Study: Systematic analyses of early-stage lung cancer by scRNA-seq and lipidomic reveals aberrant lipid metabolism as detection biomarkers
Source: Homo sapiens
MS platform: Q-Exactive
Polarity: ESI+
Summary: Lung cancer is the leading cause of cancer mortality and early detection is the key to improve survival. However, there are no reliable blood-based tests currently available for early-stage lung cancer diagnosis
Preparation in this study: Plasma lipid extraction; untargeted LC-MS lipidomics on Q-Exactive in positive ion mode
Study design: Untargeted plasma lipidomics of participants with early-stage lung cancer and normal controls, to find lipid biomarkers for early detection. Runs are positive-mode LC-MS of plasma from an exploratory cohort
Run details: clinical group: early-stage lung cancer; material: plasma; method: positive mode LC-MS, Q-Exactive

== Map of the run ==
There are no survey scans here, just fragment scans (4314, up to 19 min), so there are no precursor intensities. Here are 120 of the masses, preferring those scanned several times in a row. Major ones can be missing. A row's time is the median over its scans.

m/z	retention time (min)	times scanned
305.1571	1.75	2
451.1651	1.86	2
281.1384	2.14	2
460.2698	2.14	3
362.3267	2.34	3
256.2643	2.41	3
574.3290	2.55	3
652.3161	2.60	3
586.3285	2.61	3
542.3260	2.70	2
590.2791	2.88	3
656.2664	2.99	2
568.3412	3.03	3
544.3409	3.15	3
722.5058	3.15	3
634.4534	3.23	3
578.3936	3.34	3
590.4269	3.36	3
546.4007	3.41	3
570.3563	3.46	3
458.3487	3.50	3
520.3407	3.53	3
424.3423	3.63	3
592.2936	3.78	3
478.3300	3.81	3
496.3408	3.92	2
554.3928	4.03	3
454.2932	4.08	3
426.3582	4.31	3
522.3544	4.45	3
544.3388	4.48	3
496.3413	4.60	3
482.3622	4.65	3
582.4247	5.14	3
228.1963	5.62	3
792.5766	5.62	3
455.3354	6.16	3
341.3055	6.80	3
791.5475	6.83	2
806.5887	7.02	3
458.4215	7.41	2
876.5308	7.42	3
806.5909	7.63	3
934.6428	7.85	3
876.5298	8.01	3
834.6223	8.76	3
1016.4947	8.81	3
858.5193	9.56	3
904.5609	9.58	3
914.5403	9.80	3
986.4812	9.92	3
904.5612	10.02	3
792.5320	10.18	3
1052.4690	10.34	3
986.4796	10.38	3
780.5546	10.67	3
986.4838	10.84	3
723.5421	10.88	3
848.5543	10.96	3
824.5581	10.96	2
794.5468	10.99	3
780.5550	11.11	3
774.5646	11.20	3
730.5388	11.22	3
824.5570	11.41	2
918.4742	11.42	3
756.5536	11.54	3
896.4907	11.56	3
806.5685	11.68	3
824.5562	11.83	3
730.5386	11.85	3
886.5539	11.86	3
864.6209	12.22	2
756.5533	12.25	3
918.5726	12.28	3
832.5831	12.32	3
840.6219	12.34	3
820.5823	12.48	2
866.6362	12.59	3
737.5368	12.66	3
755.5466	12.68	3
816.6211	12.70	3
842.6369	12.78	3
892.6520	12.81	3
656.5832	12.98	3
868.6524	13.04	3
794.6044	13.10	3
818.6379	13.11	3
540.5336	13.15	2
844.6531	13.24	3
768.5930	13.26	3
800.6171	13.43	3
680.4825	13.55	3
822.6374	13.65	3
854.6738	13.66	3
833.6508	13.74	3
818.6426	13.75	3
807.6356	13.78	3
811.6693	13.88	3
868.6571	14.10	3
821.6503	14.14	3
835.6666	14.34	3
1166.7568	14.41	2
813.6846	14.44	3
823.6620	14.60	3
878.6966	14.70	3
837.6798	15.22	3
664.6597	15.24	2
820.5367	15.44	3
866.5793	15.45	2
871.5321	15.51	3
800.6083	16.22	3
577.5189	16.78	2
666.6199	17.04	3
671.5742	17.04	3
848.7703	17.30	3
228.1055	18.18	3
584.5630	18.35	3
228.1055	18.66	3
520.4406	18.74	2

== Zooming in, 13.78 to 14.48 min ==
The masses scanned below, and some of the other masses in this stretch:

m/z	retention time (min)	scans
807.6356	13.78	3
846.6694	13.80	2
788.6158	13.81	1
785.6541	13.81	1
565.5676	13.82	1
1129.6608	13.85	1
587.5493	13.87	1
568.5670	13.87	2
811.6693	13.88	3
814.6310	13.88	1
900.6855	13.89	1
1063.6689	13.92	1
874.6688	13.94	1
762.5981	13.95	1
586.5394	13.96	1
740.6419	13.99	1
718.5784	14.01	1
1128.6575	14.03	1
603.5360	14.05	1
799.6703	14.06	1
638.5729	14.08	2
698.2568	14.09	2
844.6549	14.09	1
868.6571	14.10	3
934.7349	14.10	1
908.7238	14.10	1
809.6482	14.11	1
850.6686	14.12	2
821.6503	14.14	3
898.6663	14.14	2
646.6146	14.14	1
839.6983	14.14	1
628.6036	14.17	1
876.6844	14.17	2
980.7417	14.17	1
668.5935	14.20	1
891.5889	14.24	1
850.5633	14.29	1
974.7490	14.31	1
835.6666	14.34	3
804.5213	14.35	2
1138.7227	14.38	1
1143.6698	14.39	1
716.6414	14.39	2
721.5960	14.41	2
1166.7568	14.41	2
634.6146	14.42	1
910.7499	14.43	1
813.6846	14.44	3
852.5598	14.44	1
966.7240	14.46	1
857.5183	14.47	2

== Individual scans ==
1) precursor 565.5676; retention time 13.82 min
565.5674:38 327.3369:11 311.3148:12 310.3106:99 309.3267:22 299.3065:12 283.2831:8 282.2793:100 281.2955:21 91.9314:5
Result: Likely N-[2-(hexadecanoylamino)ethyl]octadecanamide, CCCCCCCCCCCCCCCCCC(=O)NCCNC(=O)CCCCCCCCCCCCCCC or a close isomer (C36H72N2O2, [M+H]+). Class: Fatty Acyls.
Peaks: 281.2955 C18H37N2+; 282.2793 C18H36NO+; 299.3065 C18H39N2O+; 309.3267 C20H41N2+; 310.3106 C20H40NO+; 327.3369 C20H43N2O+; 565.5674 C36H73N2O2+ (precursor)

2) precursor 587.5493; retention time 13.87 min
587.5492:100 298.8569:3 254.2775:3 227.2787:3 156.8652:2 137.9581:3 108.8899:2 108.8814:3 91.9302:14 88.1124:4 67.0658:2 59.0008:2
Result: Appears at about the same time as scan 1, and the two masses fit one molecule, C36H72N2O2, as [M+H]+ there and [M+Na]+ here. The ion is then C36H72N2NaO2+.

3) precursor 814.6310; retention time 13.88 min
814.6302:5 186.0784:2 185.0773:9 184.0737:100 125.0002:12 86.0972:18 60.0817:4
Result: Fragments are those of a phosphatidylcholine. Mass fits PC 38:2, C46H88NO8P, as [M+H]+.
Peaks: 86.0972 C5H12N+; 125.0002 C2H6O4P+; 184.0737 C5H15NO4P+; 814.6302 C46H89NO8P+ (precursor)

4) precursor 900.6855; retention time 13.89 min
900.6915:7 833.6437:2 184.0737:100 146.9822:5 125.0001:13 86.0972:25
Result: Composition C54H95NO7P+; not identified further.
Peaks: 86.0972 C5H12N+; 125.0001 C2H6O4P+; 184.0737 C5H15NO4P+; 900.6915 C54H95NO7P+ (precursor)

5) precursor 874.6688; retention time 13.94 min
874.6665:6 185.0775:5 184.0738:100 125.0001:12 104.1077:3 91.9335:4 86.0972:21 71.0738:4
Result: Lipid: PC O-44:7 (C52H92NO7P, [M+H]+).
Peaks: 86.0972 C5H12N+; 125.0001 C2H6O4P+; 184.0738 C5H15NO4P+; 874.6665 C52H93NO7P+ (precursor)

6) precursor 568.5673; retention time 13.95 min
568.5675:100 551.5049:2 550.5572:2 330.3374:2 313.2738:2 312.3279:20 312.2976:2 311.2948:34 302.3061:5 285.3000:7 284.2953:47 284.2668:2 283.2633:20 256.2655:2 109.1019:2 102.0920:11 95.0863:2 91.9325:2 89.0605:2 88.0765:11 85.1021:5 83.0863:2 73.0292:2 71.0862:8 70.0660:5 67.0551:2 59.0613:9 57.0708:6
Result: Composition C36H74NO3+; not identified further.
Peaks: 57.0708 C4H9+; 67.0551 C5H7+; 71.0862 C5H11+; 73.0292 C3H5O2+; 85.1021 C6H13+; 95.0863 C7H11+; 256.2655 C16H34NO+; 283.2633 C18H35O2+; 284.2953 C18H38NO+; 302.3061 C18H40NO2+; 311.2948 C20H39O2+; 312.3279 C20H42NO+; 330.3374 C20H44NO2+; 568.5675 C36H74NO3+ (precursor)

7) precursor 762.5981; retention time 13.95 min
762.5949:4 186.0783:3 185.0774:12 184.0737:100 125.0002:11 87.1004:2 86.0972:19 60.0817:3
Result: Level 3: PC 34:0 | C42H84NO8P | [M+H]+. Only the total of carbons and double bonds is known.
Peaks: 86.0972 C5H12N+; 125.0002 C2H6O4P+; 184.0737 C5H15NO4P+

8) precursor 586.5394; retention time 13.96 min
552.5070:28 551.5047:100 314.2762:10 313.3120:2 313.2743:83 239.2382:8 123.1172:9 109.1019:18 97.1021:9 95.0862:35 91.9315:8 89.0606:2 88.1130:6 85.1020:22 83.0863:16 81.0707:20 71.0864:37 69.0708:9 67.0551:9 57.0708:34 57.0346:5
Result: DG 16:0_16:0, C35H68O5, [M+NH4]+; diacylglycerol by its class-specific fragments. The spectrum gives chain length, not branching or attachment site.
Peaks: 57.0346 C3H5O+; 57.0708 C4H9+; 67.0551 C5H7+; 69.0708 C5H9+; 71.0864 C5H11+; 81.0707 C6H9+; 83.0863 C6H11+; 85.1020 C6H13+; 88.1130 C5H14N+; 95.0862 C7H11+; 97.1021 C7H13+; 109.1019 C8H13+; 123.1172 C9H15+; 239.2382 C16H31O+; 313.2743 C19H37O3+; 551.5047 C35H67O4+ (loss of H2O + NH3)

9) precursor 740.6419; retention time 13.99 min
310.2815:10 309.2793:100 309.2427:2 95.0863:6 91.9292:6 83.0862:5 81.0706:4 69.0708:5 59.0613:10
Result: Fragments with one fitting formula: 95.0863 C7H11+, 83.0862 C6H11+, 59.0613 C2H7N2+.

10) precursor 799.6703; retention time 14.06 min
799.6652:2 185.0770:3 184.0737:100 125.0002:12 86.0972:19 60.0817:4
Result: SM 41:2;O2, C46H91N2O6P, [M+H]+; sphingomyelin by its class-specific fragments.
Peaks: 86.0972 C5H12N+; 125.0002 C2H6O4P+; 184.0737 C5H15NO4P+; 799.6652 C46H92N2O6P+ (precursor)

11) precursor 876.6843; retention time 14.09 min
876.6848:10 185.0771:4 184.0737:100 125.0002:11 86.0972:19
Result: Lipid: PC O-44:6 (C52H94NO7P, [M+H]+).
Peaks: 86.0972 C5H12N+; 125.0002 C2H6O4P+; 184.0737 C5H15NO4P+; 876.6848 C52H95NO7P+ (precursor)

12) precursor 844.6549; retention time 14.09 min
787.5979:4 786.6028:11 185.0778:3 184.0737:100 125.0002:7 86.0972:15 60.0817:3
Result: Composition C49H92NNaO6P+; not identified further. This ion alone may not settle the call.
Peaks: 86.0972 C5H12N+; 787.5979 C46H85NaO6P+ (loss of C3H7N)

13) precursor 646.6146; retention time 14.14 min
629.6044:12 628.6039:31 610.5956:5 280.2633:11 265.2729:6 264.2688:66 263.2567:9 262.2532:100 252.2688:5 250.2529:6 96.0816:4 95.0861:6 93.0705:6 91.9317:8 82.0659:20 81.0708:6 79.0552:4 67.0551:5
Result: Ion C42H80NO3+, likely [M+H]+ of C42H79NO3; structure open.
Peaks: 67.0551 C5H7+; 79.0552 C6H7+; 81.0708 C6H9+; 82.0659 C5H8N+; 93.0705 C7H9+; 95.0861 C7H11+; 96.0816 C6H10N+; 250.2529 C17H32N+; 252.2688 C17H34N+; 262.2532 C18H32N+; 264.2688 C18H34N+; 280.2633 C18H34NO+; 610.5956 C42H76NO+ (loss of 2 H2O); 628.6039 C42H78NO2+ (loss of H2O)

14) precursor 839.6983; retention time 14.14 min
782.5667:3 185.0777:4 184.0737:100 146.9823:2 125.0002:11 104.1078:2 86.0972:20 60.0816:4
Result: Ion C49H96N2O6P+, likely [M+H]+ of C49H95N2O6P; structure open.
Peaks: 60.0816 C3H10N+; 86.0972 C5H12N+; 125.0002 C2H6O4P+; 184.0737 C5H15NO4P+

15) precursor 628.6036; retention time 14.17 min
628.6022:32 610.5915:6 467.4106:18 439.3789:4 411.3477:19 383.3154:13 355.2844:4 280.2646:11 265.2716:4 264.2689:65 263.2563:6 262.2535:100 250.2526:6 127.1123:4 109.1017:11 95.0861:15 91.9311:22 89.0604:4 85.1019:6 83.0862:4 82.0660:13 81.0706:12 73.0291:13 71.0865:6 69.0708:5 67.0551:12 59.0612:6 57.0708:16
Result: Appears at about the same time as scan 13, and together they fit one molecule, C42H79NO3, as [M+H]+ there and [M+H-H2O]+ here. That would make the ion C42H78NO2+.
Peaks: 57.0708 C4H9+; 67.0551 C5H7+; 69.0708 C5H9+; 71.0865 C5H11+; 73.0291 C3H5O2+; 81.0706 C6H9+; 82.0660 C5H8N+; 85.1019 C6H13+; 95.0861 C7H11+; 109.1017 C8H13+; 250.2526 C17H32N+; 262.2535 C18H32N+; 264.2689 C18H34N+; 280.2646 C18H34NO+; 610.5915 C42H76NO+ (loss of H2O); 628.6022 C42H78NO2+ (precursor)

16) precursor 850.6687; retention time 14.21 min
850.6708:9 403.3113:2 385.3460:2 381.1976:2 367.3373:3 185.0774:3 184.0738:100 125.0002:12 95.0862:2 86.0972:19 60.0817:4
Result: Lipid: PC O-42:5 (C50H92NO7P, [M+H]+).
Peaks: 86.0972 C5H12N+; 125.0002 C2H6O4P+; 184.0738 C5H15NO4P+; 850.6708 C50H93NO7P+ (precursor)

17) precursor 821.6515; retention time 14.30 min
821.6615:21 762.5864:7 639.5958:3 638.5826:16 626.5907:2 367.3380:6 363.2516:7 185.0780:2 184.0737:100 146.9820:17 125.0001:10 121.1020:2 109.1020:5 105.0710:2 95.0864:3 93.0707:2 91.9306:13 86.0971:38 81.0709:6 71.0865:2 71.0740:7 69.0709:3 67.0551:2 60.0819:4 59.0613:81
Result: This mass peaks at the same time as that of scan 10, and together they fit one molecule, C46H91N2O6P, as [M+H]+ there and [M+Na]+ here. So this ion is probably C46H91N2NaO6P+.
Peaks: 59.0613 C2H7N2+; 60.0819 C3H10N+; 81.0709 C6H9+; 86.0971 C5H12N+; 109.1020 C8H13+; 762.5864 C43H82NNaO6P+ (loss of C3H9N); 821.6615 C46H91N2NaO6P+ (precursor)

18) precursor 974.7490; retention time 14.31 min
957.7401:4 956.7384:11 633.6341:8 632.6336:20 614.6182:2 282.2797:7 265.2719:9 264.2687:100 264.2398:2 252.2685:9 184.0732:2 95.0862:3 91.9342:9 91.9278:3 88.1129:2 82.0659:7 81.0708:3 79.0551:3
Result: Ion C54H104NO13+, likely [M+H]+ of C54H103NO13; structure open.
Peaks: 82.0659 C5H8N+; 252.2685 C17H34N+; 264.2687 C18H34N+; 282.2797 C18H36NO+; 632.6336 C42H82NO2+; 956.7384 C54H102NO12+ (loss of H2O)

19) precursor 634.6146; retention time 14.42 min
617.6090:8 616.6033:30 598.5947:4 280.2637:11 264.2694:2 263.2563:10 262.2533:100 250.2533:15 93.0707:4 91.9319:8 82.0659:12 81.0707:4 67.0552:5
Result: Ion C41H80NO3+, likely [M+H]+ of C41H79NO3; structure open.
Peaks: 67.0552 C5H7+; 82.0659 C5H8N+; 250.2533 C17H32N+; 262.2533 C18H32N+; 280.2637 C18H34NO+; 616.6033 C41H78NO2+ (loss of H2O)

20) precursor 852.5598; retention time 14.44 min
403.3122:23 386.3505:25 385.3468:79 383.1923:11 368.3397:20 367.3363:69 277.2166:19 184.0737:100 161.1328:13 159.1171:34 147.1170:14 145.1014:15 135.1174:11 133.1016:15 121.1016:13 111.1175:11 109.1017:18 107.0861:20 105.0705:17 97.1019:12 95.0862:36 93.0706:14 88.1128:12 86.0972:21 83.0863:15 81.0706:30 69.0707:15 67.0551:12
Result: Lipid: PC 42:11 (C50H78NO8P, [M+H]+).
Peaks: 67.0551 C5H7+; 69.0707 C5H9+; 81.0706 C6H9+; 83.0863 C6H11+; 86.0972 C5H12N+; 88.1128 C5H14N+; 93.0706 C7H9+; 95.0862 C7H11+; 97.1019 C7H13+; 105.0705 C8H9+; 107.0861 C8H11+; 109.1017 C8H13+; 111.1175 C8H15+; 121.1016 C9H13+; 133.1016 C10H13+; 135.1174 C10H15+; 145.1014 C11H13+; 147.1170 C11H15+; 159.1171 C12H15+; 161.1328 C12H17+; 184.0737 C5H15NO4P+; 277.2166 C18H29O2+; 367.3363 C27H43+; 385.3468 C27H45O+

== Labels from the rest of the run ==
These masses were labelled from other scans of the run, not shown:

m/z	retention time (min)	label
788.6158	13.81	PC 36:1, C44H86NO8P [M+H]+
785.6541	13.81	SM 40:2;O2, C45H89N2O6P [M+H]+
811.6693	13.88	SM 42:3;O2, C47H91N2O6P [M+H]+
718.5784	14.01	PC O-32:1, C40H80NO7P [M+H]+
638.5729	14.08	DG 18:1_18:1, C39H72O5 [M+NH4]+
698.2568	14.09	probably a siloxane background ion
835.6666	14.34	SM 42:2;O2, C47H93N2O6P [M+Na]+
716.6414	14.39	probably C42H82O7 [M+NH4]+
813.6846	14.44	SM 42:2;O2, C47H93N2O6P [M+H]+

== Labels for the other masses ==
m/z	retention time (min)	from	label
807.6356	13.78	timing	probably [M+Na]+ of the molecule that gives 785.6541 (SM 40:2;O2)
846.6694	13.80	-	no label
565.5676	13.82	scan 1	likely N-[2-(hexadecanoylamino)ethyl]octadecanamide or an isomer, C36H72N2O2 [M+H]+, usually a lab contaminant
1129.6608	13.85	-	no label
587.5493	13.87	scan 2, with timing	probably [M+Na]+ of the molecule that gives 565.5676 (likely N-[2-(hexadecanoylamino)ethyl]octadecanamide or an isomer), usually a lab contaminant
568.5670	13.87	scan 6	C36H74NO3+
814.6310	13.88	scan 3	PC 38:2, C46H88NO8P [M+H]+
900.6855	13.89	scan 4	C54H95NO7P+
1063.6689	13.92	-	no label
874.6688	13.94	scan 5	PC O-44:7, C52H92NO7P [M+H]+
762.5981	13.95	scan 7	PC 34:0, C42H84NO8P [M+H]+
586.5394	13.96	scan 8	DG 16:0_16:0, C35H68O5 [M+NH4]+
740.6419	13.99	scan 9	no label
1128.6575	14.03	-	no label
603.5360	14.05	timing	probably [M+H-H2O]+ of the molecule that gives 638.5729 (DG 18:1_18:1)
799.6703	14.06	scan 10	SM 41:2;O2, C46H91N2O6P [M+H]+
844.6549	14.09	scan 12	probably C49H92NNaO6P+
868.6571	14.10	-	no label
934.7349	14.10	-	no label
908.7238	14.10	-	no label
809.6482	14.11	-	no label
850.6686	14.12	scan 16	PC O-42:5, C50H92NO7P [M+H]+
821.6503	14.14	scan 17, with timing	probably [M+Na]+ of the molecule that gives 799.6703 (SM 41:2;O2)
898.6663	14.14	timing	probably [M+Na]+ of the molecule that gives 876.6844 (PC O-44:6)
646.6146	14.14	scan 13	probably C42H79NO3 [M+H]+
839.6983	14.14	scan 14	probably C49H95N2O6P [M+H]+
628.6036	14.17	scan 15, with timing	probably [M+H-H2O]+ of the molecule that gives 646.6146 (C42H79NO3)
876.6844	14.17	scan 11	PC O-44:6, C52H94NO7P [M+H]+
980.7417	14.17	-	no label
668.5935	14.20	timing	probably [M+Na]+ of the molecule that gives 646.6146 (C42H79NO3)
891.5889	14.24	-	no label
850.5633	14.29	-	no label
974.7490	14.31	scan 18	probably C54H103NO13 [M+H]+
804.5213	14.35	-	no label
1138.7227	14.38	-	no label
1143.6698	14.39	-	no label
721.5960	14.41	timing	probably [M+Na]+ of the molecule that gives 716.6414 (C42H82O7)
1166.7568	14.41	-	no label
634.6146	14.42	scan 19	probably C41H79NO3 [M+H]+
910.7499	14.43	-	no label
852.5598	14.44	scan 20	PC 42:11, C50H78NO8P [M+H]+
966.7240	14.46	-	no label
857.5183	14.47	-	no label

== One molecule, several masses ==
- At 13.81 min, 2 masses probably come from one molecule, SM 40:2;O2 (C45H89N2O6P): 785.6541 [M+H]+ and 807.6356 [M+Na]+.
- At 13.82 min, 2 masses probably come from one molecule, likely N-[2-(hexadecanoylamino)ethyl]octadecanamide or an isomer (C36H72N2O2), usually a lab contaminant: 565.5676 [M+H]+ and 587.5493 [M+Na]+.
- At 14.06 min, 2 masses probably come from one molecule, SM 41:2;O2 (C46H91N2O6P): 799.6703 [M+H]+ and 821.6503 [M+Na]+.
- At 14.08 min, 2 masses probably come from one molecule, DG 18:1_18:1 (C39H72O5): 638.5729 [M+NH4]+ and 603.5360 [M+H-H2O]+.
- At 14.14 min, 3 masses probably come from one molecule, C42H79NO3: 646.6146 [M+H]+, 668.5935 [M+Na]+ and 628.6036 [M+H-H2O]+.
- At 14.17 min, 2 masses probably come from one molecule, PC O-44:6 (C52H94NO7P): 876.6844 [M+H]+ and 898.6663 [M+Na]+.
- At 14.39 min, 2 masses probably come from one molecule, C42H82O7: 716.6414 [M+NH4]+ and 721.5960 [M+Na]+.